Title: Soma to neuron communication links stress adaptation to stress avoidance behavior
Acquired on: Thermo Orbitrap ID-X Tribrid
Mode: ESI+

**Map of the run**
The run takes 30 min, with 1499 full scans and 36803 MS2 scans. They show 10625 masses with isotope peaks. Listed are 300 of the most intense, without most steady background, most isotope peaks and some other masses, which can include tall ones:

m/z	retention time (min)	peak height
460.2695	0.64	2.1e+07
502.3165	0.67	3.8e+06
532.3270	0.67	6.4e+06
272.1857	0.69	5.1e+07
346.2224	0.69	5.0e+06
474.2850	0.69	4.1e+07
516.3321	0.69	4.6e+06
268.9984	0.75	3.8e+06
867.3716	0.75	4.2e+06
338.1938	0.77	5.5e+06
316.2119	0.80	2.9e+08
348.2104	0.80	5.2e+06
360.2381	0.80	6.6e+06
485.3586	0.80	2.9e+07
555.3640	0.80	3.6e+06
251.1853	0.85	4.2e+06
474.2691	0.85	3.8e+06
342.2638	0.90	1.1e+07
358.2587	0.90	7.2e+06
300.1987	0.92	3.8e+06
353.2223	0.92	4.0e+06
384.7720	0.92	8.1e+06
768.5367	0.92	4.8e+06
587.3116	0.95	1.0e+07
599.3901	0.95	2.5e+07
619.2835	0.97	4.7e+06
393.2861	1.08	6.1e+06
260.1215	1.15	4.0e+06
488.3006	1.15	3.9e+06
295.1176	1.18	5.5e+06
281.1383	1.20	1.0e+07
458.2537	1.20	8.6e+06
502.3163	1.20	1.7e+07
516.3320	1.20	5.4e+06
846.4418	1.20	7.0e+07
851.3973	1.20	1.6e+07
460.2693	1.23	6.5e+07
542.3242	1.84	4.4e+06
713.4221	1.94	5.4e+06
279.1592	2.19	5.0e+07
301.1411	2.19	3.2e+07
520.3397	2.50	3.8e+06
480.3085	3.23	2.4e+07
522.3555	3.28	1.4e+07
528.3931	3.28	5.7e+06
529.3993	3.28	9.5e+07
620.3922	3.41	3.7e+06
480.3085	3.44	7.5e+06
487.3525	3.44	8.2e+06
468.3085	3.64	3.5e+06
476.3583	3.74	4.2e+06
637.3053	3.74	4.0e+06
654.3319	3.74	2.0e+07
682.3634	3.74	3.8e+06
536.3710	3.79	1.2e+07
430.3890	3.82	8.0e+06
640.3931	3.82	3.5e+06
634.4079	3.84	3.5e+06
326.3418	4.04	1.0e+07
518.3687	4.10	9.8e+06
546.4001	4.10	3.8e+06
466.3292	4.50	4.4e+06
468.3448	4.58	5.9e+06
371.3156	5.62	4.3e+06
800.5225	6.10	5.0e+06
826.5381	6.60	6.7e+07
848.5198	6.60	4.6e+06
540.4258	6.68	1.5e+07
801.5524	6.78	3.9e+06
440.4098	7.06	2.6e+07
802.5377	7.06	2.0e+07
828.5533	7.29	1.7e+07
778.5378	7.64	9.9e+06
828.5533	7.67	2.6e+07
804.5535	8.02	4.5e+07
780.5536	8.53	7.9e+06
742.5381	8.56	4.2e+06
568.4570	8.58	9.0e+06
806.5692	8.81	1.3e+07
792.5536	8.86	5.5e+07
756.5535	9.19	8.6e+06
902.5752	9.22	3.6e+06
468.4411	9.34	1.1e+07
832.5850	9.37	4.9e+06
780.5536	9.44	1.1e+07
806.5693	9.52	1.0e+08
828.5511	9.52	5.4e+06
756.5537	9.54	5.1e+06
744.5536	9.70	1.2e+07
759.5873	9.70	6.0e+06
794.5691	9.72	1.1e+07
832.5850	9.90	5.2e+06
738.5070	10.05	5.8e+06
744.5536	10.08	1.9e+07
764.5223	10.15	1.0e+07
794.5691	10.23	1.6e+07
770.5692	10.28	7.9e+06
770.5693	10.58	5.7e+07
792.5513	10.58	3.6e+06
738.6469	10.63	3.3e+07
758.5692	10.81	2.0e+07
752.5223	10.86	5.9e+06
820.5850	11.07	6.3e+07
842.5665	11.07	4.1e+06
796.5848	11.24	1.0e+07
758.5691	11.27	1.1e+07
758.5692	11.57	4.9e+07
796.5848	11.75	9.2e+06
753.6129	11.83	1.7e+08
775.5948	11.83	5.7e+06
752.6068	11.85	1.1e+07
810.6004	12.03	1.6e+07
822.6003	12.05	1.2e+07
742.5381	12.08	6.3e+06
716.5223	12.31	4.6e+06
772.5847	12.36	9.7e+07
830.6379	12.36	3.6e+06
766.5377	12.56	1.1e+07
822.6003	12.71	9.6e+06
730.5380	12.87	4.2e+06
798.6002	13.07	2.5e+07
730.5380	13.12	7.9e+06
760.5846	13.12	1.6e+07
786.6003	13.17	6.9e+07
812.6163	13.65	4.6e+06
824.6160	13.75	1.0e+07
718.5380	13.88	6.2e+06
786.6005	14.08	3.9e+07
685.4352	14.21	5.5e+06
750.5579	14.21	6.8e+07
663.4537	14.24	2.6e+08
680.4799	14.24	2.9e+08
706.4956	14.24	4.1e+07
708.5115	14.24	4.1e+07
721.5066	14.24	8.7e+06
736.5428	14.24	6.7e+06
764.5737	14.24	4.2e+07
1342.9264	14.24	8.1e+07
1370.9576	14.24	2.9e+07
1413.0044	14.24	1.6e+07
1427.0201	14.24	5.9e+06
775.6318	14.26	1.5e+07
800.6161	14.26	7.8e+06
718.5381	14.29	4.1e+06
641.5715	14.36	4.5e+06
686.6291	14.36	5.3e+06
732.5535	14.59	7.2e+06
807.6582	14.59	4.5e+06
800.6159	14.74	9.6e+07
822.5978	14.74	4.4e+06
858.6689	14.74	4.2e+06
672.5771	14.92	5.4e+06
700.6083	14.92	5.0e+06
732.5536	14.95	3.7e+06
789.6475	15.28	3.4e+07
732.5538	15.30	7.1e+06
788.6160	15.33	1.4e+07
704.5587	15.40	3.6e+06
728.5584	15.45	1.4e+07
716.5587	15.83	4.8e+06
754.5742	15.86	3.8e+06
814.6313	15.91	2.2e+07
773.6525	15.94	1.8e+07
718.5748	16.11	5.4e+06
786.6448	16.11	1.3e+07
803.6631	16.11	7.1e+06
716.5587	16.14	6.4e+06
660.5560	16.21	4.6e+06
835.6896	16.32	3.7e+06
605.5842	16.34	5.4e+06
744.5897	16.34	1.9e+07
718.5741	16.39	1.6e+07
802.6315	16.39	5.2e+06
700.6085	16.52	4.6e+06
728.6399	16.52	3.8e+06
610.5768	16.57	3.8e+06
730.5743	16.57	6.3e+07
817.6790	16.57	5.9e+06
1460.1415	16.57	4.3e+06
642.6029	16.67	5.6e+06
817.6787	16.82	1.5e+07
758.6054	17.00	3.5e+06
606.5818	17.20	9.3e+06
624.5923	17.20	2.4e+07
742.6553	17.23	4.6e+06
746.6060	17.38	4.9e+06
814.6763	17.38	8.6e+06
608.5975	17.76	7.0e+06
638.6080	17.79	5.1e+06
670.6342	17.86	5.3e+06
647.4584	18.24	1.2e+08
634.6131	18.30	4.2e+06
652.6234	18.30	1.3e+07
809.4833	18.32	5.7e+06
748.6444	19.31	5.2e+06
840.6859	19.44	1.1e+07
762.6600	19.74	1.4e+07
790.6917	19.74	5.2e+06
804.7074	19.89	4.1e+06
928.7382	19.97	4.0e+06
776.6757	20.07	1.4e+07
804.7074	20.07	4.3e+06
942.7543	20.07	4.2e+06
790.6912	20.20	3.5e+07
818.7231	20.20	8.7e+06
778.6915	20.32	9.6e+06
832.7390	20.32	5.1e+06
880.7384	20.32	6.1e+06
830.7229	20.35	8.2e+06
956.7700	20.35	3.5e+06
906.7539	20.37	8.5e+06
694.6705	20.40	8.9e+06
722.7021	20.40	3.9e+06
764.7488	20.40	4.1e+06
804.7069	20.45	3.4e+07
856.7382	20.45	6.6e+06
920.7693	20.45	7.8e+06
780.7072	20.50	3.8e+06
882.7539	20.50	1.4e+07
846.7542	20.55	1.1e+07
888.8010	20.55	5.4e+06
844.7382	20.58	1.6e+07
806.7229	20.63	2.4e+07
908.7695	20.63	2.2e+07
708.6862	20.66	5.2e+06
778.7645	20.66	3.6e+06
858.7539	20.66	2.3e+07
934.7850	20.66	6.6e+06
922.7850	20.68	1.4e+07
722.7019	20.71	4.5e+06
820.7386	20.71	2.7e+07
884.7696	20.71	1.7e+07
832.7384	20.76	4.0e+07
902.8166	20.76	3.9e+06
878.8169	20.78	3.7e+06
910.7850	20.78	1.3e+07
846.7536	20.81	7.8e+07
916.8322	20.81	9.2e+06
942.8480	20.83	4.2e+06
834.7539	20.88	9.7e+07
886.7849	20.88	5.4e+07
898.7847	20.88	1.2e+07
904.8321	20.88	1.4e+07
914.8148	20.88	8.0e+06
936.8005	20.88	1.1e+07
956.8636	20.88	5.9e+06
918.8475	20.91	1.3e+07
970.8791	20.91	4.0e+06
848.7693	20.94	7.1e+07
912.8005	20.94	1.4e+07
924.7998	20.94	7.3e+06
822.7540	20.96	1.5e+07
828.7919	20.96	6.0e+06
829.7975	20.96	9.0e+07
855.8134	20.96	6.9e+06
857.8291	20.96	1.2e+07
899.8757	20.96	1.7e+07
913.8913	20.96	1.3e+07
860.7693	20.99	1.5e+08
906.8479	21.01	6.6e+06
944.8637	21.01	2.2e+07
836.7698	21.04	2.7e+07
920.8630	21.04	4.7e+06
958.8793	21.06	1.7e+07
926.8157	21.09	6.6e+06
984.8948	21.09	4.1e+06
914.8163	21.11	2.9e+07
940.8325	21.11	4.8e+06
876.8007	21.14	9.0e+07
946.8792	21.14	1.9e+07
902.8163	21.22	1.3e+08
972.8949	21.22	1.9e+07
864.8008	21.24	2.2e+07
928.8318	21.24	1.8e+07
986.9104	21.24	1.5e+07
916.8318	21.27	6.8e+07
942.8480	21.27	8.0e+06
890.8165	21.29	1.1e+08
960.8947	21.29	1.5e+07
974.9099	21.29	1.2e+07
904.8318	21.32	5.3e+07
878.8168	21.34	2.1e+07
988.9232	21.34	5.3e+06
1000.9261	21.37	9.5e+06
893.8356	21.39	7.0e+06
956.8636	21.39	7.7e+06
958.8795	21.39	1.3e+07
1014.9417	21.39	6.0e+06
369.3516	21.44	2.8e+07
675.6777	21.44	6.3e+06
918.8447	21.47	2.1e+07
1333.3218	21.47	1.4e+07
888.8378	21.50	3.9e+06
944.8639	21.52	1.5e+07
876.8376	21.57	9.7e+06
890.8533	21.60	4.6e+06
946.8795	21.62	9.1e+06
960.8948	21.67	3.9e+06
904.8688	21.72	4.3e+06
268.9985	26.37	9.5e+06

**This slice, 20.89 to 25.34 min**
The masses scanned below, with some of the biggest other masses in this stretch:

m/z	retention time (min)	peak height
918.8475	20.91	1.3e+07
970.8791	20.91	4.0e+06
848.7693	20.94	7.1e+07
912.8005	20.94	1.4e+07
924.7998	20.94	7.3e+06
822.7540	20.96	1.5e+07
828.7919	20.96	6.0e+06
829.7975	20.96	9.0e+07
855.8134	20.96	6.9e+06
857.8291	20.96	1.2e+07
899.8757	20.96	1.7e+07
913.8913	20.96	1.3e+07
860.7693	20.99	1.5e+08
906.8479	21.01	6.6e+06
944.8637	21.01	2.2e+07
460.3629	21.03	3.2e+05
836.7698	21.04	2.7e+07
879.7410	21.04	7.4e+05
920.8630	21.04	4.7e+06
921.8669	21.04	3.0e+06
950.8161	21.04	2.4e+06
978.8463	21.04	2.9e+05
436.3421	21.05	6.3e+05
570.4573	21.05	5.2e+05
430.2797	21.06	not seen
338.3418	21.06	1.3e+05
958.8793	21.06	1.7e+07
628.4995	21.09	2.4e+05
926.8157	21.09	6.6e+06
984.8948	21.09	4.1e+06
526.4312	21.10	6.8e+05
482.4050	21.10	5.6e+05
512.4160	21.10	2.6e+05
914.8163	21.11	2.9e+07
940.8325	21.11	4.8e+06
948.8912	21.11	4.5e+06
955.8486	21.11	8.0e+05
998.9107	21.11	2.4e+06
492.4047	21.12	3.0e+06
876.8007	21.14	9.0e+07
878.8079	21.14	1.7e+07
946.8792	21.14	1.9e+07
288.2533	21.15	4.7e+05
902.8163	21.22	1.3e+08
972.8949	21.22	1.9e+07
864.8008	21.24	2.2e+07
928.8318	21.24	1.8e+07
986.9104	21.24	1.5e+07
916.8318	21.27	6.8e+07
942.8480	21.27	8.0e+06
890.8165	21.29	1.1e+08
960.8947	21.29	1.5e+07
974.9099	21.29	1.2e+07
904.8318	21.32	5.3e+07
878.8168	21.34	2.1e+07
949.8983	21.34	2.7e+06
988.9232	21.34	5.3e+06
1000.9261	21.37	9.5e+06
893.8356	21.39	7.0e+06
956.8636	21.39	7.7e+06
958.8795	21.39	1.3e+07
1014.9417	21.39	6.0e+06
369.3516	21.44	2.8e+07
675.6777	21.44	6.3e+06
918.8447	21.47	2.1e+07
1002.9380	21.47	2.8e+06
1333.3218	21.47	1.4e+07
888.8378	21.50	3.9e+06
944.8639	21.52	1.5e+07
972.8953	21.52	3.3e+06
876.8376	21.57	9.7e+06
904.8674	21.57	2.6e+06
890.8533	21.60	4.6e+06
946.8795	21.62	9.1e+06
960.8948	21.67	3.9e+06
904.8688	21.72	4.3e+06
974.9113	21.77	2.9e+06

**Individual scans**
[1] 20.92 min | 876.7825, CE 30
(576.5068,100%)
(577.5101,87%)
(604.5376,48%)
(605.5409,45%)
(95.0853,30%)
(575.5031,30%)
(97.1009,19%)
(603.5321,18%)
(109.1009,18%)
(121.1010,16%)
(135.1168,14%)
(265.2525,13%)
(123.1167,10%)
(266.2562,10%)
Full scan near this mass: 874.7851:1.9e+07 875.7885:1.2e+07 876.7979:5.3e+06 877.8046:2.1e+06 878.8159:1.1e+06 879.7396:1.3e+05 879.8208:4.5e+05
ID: Small ions: 135.1168 C10H15+, 123.1167 C9H15+, 121.1010 C9H13+, 109.1009 C8H13+, 97.1009 C7H13+, 95.0853 C7H11+.

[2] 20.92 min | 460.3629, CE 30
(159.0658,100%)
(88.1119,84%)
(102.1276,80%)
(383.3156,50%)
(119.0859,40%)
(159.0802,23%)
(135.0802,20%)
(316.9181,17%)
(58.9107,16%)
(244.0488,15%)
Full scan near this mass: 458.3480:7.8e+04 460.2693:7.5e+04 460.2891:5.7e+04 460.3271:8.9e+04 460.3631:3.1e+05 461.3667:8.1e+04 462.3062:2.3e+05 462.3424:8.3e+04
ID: The ion is C25H50NO6+.
Annotated peaks:
119.0859: C9H11+
135.0802: C9H11O+
159.0658: C7H11O4+
159.0802: C11H11O+
383.3156: C23H43O4+ (C2H7NO2 lost)

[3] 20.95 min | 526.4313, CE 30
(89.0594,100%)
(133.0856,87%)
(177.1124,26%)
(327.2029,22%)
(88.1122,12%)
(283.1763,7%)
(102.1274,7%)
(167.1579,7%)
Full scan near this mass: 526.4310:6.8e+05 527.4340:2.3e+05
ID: Ion C27H60NO8+, likely [M+NH4]+ of C27H56O8; structure open.
Possible structures for C27H56O8 [M+NH4]+ (probability):
CCCCCCCCCCCCCOCCOCCOCCOCCOCCOCCOCCO 0.19
CCCCCCCCCCCC(C)OCCOCCOCCOCCOCCOCCOCCO (in silico) 0.10
none of these 0.71

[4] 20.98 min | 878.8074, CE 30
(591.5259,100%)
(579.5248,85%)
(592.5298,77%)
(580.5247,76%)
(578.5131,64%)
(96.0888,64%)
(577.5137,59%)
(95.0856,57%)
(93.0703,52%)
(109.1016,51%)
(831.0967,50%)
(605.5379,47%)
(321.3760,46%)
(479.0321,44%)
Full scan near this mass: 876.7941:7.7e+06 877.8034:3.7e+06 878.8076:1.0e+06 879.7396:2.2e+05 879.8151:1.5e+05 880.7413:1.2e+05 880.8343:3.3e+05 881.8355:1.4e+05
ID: Ion formula probably C55H106NO6+. What was isolated is the M+2 isotope of that ion.

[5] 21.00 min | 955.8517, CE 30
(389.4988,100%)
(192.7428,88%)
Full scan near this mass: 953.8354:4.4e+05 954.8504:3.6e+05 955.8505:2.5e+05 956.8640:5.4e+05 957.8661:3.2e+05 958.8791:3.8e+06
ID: Ion formula probably C61H112NO6+. What was isolated is the M+1 isotope of that ion.

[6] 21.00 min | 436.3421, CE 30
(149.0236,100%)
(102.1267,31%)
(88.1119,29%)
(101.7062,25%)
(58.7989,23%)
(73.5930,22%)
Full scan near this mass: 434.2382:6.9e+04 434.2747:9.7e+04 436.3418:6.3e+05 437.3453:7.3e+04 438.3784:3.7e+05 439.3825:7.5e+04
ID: The ion is C26H46NO4+. Class: Benzene and substituted derivatives.
Annotated peaks:
149.0236: C8H5O3+

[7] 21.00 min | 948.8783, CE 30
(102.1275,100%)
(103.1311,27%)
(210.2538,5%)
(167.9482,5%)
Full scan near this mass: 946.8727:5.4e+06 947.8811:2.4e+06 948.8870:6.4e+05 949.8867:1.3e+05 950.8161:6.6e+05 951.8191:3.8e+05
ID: Ion formula probably C60H116NO6+. What was isolated is the M+2 isotope of that ion.

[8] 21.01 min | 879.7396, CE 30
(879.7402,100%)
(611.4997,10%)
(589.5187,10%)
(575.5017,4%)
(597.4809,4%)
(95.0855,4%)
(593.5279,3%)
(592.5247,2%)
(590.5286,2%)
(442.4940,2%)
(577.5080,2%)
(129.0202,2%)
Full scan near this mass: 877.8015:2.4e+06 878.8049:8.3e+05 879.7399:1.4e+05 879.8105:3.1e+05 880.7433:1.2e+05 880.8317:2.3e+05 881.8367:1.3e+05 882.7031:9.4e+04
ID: Ion C55H100NaO6+, likely [M+Na]+ of C55H100O6; structure open. Class: Glycerolipids. The spectrum may be mixed.
Annotated peaks:
95.0855: C7H11+
589.5187: C38H69O4+
593.5279: C41H69O2+
611.4997: C38H68NaO4+
879.7402: C55H100NaO6+ (precursor)

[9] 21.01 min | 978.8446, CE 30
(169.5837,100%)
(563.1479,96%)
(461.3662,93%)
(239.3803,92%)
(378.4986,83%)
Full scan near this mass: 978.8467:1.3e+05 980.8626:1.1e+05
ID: Ion formula probably C63H112NO6+. A better scan would help confirm this. Some main peaks are unassigned, so the spectrum may be mixed.

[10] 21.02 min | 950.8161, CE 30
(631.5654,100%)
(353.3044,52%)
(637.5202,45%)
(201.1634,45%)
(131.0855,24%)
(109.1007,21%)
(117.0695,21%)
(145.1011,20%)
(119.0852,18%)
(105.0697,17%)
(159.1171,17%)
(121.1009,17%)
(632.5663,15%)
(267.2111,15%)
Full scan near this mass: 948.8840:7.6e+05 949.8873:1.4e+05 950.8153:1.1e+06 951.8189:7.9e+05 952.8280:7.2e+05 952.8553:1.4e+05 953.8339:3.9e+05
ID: The ion is C59H109NNaO6+. This ion alone may not settle the call.
Annotated peaks:
105.0697: C8H9+
109.1007: C8H13+
117.0695: C9H9+
119.0852: C9H11+
121.1009: C9H13+
131.0855: C10H11+
145.1011: C11H13+
159.1171: C12H15+
201.1634: C15H21+
267.2111: C20H27+
353.3044: C22H41O3+
631.5654: C41H75O4+

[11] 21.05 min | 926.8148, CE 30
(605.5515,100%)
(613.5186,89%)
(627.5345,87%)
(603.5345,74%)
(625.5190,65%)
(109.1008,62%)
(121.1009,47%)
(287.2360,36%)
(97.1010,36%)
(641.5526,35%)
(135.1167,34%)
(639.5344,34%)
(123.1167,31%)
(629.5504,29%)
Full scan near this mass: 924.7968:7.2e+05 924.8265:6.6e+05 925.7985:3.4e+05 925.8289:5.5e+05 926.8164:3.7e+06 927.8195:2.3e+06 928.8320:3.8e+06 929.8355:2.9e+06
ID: The ion is C59H108NO6+. Class: Glycerolipids.
Annotated peaks:
97.1010: C7H13+
109.1008: C8H13+
121.1009: C9H13+
123.1167: C9H15+
135.1167: C10H15+
287.2360: C20H31O+
603.5345: C39H71O4+
605.5515: C42H71NO+•
613.5186: C40H69O4+
625.5190: C41H69O4+
627.5345: C41H71O4+
629.5504: C41H73O4+
639.5344: C42H71O4+

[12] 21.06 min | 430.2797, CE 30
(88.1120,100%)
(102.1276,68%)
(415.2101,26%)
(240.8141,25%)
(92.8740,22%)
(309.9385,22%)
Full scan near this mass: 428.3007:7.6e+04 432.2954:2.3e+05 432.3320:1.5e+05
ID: Small ions: 102.1276 C6H16N+, 88.1120 C5H14N+. Candidate ion formulas, none certain: C22H40NO7+ 0.18.

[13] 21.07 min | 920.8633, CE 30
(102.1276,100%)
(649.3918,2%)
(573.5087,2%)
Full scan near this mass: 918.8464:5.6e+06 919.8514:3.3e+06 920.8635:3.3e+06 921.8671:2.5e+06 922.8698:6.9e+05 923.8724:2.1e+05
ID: The ion is C58H114NO6+. Class: Glycerolipids.

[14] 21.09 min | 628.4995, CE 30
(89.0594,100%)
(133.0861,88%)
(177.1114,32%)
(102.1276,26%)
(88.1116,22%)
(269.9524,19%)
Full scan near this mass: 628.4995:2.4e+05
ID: The ion is C32H70NO10+. Class: Organooxygen compounds.
Annotated peaks:
89.0594: C4H9O2+
133.0861: C6H13O3+
177.1114: C8H17O4+

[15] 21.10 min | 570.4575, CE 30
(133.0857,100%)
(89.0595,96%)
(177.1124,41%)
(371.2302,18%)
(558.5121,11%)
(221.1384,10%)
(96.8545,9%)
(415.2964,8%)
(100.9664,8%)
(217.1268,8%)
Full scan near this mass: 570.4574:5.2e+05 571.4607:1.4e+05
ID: Ion C29H64NO9+, likely [M+NH4]+ of C29H60O9; structure open.
Annotated peaks:
89.0595: C4H9O2+
133.0857: C6H13O3+
177.1124: C8H17O4+
221.1384: C10H21O5+
Possible structures for C29H60O9 [M+NH4]+ (probability):
CCCCCCCCCCCC(C)OCCOCCOCCOCCOCCOCCOCCOCCO 0.26
CCCCCCCCCCCCCOCCOCCOCCOCCOCCOCCOCCOCCO 0.14
CCCCCCCCCCC(CC)OCCOCCOCCOCCOCCOCCOCCOCCO (in silico) 0.04
CCCCCCC(CCCCCC)OCCOCCOCCOCCOCCOCCOCCOCCO (in silico) 0.03
none of these 0.53

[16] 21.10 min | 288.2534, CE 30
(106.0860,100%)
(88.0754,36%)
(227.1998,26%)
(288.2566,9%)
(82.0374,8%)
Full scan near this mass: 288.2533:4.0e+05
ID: Lauryl diethanolamide, CCCCCCCCCCCC(=O)N(CCO)CCO or a close isomer (C16H33NO3, [M+H]+).
Annotated peaks:
88.0754: C4H10NO+
106.0860: C4H12NO2+
227.1998: C14H27O2+ (C2H7NO lost)
Possible structures for C16H33NO3 [M+H]+ (probability):
Lauryl diethanolamide, CCCCCCCCCCCC(=O)N(CCO)CCO 0.16
none of these 0.84

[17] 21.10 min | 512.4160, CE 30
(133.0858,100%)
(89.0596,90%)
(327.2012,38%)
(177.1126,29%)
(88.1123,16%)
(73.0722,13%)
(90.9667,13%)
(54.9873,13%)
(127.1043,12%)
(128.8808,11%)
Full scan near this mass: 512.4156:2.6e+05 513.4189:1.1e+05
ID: Ion C26H58NO8+, likely [M+NH4]+ of C26H54O8; structure open.
Annotated peaks:
89.0596: C4H9O2+
133.0858: C6H13O3+
177.1126: C8H17O4+
327.2012: C14H31O8+

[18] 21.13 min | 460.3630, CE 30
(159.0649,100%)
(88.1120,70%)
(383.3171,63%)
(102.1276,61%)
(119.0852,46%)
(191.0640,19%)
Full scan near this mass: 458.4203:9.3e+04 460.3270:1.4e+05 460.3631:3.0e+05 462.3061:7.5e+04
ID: The ion is C25H50NO6+.
Annotated peaks:
119.0852: C9H11+
159.0649: C7H11O4+

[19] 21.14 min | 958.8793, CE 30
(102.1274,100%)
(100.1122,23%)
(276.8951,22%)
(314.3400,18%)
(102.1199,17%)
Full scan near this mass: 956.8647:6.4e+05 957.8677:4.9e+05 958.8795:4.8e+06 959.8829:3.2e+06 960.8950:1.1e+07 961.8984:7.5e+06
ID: The ion is C61H116NO6+. Class: Glycerolipids.

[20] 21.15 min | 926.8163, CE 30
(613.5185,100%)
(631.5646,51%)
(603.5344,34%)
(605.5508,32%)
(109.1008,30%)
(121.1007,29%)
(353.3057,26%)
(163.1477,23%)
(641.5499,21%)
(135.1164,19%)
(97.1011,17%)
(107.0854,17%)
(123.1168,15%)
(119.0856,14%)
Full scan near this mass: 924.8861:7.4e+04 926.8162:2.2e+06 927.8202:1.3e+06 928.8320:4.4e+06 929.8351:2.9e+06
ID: Ion C59H108NO6+, likely [M+NH4]+ of C59H104O6; structure open. Class: Glycerolipids.
Annotated peaks:
97.1011: C7H13+
107.0854: C8H11+
109.1008: C8H13+
119.0856: C9H11+
121.1007: C9H13+
123.1168: C9H15+
135.1164: C10H15+
163.1477: C12H19+
603.5344: C39H71O4+
605.5508: C39H73O4+
613.5185: C40H69O4+
631.5646: C41H75O4+
641.5499: C42H73O4+

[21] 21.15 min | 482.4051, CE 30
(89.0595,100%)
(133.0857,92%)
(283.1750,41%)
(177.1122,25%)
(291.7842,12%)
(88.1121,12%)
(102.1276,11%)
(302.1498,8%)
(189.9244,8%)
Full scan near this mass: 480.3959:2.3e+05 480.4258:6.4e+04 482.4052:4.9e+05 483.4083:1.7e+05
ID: Ion C25H56NO7+, likely [M+NH4]+ of C25H52O7; structure open.
Annotated peaks:
283.1750: C12H27O7+
Possible structures for C25H52O7 [M+NH4]+ (probability):
CCCCCCCCCCCCCOCCOCCOCCOCCOCCOCCO 0.28
CCCCCCCCCCCC(C)OCCOCCOCCOCCOCCOCCO (in silico) 0.06
none of these 0.66

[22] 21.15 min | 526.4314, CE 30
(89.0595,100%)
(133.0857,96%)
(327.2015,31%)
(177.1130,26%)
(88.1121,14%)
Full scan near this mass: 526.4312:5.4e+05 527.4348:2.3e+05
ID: Ion C27H60NO8+, likely [M+NH4]+ of C27H56O8; structure open. Class: Organooxygen compounds.
Annotated peaks:
327.2015: C14H31O8+
Possible structures for C27H56O8 [M+NH4]+ (probability):
CCCCCCCCCCCCCOCCOCCOCCOCCOCCOCCOCCO 0.19
CCCCCCCCCCCC(C)OCCOCCOCCOCCOCCOCCOCCO (in silico) 0.10
none of these 0.71

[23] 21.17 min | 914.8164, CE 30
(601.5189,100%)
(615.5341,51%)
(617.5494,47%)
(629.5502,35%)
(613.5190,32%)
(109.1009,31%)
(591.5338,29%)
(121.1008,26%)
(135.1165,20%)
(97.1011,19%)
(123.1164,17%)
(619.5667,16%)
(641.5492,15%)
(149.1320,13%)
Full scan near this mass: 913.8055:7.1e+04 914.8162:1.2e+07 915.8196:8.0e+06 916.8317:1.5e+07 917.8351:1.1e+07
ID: [M+NH4]+ of TG 55:4, C58H104O6 (rule-based lipid annotation). Sum composition; the individual chains are not resolved.
Annotated peaks:
97.1011: C7H13+
109.1009: C8H13+
121.1008: C9H13+
123.1164: C9H15+
135.1165: C10H15+
149.1320: C11H17+
591.5338: C38H71O4+
601.5189: C39H69O4+
613.5190: C40H69O4+
615.5341: C40H71O4+
617.5494: C40H73O4+
619.5667: C40H75O4+
629.5502: C41H73O4+
641.5492: C42H73O4+

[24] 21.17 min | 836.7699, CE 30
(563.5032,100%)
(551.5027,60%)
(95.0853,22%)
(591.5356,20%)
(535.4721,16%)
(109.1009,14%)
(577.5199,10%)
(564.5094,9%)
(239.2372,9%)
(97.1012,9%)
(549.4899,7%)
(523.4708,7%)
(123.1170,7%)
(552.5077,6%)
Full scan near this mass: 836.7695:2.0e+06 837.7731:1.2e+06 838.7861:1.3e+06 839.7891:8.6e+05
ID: [M+NH4]+ of TG 49:1, C52H98O6 (rule-based lipid annotation). Only the total of carbons and double bonds is known.
Annotated peaks:
95.0853: C7H11+
97.1012: C7H13+
109.1009: C8H13+
123.1170: C9H15+
239.2372: C16H31O+
523.4708: C33H63O4+
535.4721: C34H63O4+
551.5027: C35H67O4+
563.5032: C36H67O4+

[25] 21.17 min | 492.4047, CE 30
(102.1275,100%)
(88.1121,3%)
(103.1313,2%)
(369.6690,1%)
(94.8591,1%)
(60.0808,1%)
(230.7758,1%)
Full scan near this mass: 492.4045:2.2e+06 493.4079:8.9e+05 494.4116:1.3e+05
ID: Ion formula probably C30H54NO4+.
Annotated peaks:
102.1275: C6H16N+

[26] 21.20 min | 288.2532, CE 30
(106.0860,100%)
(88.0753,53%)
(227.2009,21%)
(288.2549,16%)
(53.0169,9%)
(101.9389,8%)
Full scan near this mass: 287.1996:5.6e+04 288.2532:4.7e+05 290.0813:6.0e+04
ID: Lauryl diethanolamide, CCCCCCCCCCCC(=O)N(CCO)CCO or a close isomer (C16H33NO3, [M+H]+).
Annotated peaks:
88.0753: C4H10NO+
106.0860: C4H12NO2+
227.2009: C14H27O2+ (C2H7NO lost)
288.2549: C16H34NO3+ (precursor)
Possible structures for C16H33NO3 [M+H]+ (probability):
Lauryl diethanolamide, CCCCCCCCCCCC(=O)N(CCO)CCO 0.16
none of these 0.84

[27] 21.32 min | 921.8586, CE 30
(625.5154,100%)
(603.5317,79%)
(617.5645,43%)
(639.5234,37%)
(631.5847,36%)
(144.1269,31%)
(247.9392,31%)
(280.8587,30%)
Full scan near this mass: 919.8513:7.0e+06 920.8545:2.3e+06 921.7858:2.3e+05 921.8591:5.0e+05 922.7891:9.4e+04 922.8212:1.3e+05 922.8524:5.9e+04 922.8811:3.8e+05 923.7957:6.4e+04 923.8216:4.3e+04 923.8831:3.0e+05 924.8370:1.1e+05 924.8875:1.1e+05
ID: The ion is C57H113N2O6+. This ion alone may not settle the call.

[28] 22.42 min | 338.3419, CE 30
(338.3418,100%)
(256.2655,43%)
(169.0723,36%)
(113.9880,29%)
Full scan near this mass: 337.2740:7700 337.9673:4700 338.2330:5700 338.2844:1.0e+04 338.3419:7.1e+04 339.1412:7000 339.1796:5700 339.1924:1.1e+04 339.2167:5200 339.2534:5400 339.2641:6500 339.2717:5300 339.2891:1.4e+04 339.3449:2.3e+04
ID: The ion is C22H44NO+. A better scan would help confirm this.

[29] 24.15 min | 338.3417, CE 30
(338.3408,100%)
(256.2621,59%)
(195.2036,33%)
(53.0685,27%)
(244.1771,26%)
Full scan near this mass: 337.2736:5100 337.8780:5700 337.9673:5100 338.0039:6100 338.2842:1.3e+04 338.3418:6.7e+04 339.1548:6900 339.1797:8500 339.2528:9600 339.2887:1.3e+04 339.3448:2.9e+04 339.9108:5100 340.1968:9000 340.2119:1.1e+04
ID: Ion formula probably C22H44NO+.

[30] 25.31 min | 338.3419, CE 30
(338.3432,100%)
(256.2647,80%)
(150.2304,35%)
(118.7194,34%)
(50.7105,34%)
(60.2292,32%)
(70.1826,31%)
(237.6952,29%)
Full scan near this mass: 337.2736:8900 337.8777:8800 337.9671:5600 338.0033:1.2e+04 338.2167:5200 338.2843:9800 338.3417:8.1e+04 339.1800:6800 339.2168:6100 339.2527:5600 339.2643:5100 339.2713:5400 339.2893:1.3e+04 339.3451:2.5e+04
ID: Ion formula probably C22H44NO+. A better scan would help confirm this.

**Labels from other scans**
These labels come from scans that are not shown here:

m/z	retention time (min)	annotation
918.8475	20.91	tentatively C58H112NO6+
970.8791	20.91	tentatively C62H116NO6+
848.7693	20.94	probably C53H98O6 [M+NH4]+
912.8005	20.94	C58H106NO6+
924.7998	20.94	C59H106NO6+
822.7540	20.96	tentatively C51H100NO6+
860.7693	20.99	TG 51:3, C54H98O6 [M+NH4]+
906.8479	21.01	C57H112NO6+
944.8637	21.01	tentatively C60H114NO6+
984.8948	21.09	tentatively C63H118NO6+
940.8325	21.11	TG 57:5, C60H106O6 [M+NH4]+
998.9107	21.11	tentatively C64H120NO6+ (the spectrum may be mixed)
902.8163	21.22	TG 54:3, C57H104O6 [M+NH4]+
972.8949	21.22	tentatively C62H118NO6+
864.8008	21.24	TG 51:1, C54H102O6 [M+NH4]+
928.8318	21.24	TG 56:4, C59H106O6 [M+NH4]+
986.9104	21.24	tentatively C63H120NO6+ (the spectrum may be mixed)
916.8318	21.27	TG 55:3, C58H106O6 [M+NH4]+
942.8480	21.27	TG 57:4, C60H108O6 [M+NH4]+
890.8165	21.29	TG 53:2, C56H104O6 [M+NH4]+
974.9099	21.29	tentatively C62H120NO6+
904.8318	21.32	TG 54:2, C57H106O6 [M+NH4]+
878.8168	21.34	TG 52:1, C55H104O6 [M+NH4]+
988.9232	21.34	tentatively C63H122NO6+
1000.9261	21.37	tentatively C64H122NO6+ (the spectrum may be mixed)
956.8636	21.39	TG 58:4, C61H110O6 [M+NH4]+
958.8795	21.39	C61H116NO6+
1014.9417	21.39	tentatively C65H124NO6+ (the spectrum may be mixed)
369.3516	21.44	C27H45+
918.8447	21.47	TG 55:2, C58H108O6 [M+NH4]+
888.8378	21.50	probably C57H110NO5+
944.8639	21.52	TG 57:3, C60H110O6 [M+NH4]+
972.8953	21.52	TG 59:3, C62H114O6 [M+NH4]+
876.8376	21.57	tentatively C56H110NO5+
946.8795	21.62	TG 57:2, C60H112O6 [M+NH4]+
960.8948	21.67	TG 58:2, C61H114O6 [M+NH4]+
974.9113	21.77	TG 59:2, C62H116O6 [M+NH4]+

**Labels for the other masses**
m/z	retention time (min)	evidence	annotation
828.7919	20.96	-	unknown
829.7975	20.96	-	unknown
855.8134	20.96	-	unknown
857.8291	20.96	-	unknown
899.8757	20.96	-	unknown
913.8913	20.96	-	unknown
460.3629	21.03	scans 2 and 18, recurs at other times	C25H50NO6+ (perhaps background, or a peak's tail)
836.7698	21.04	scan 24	TG 49:1, C52H98O6 [M+NH4]+
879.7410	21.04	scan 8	probably C55H100O6 [M+Na]+ (the spectrum may be mixed)
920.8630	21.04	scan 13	C58H114NO6+
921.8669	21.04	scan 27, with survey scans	probably an isotope peak of 920.8630, and not the ion that its scan alone suggests
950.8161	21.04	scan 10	probably C59H109NNaO6+
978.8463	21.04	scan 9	tentatively C63H112NO6+ (the spectrum may be mixed)
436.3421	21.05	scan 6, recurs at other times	C26H46NO4+ (perhaps background, or a peak's tail)
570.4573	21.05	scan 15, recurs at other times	probably C29H60O9 [M+NH4]+ (perhaps background, or a peak's tail)
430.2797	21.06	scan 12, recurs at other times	unknown (perhaps background, or a peak's tail)
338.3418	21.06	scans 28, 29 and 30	probably C22H44NO+
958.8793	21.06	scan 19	C61H116NO6+
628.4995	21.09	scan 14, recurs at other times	C32H70NO10+ (perhaps background, or a peak's tail)
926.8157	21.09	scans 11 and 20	probably C59H104O6 [M+NH4]+
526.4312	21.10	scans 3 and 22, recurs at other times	probably C27H56O8 [M+NH4]+ (perhaps background, or a peak's tail)
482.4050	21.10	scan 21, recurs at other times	probably C25H52O7 [M+NH4]+ (perhaps background, or a peak's tail)
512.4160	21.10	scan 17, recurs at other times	probably C26H54O8 [M+NH4]+ (perhaps background, or a peak's tail)
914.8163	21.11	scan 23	TG 55:4, C58H104O6 [M+NH4]+
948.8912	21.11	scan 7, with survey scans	probably an isotope peak of 946.8792
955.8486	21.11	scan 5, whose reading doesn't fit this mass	unknown
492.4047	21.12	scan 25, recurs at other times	tentatively C30H54NO4+ (perhaps background, or a peak's tail)
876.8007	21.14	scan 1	unknown
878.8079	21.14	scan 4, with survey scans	probably an isotope peak of 876.8007
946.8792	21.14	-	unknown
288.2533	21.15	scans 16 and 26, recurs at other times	Lauryl diethanolamide or an isomer, C16H33NO3 [M+H]+, usually a lab contaminant (perhaps background, or a peak's tail)
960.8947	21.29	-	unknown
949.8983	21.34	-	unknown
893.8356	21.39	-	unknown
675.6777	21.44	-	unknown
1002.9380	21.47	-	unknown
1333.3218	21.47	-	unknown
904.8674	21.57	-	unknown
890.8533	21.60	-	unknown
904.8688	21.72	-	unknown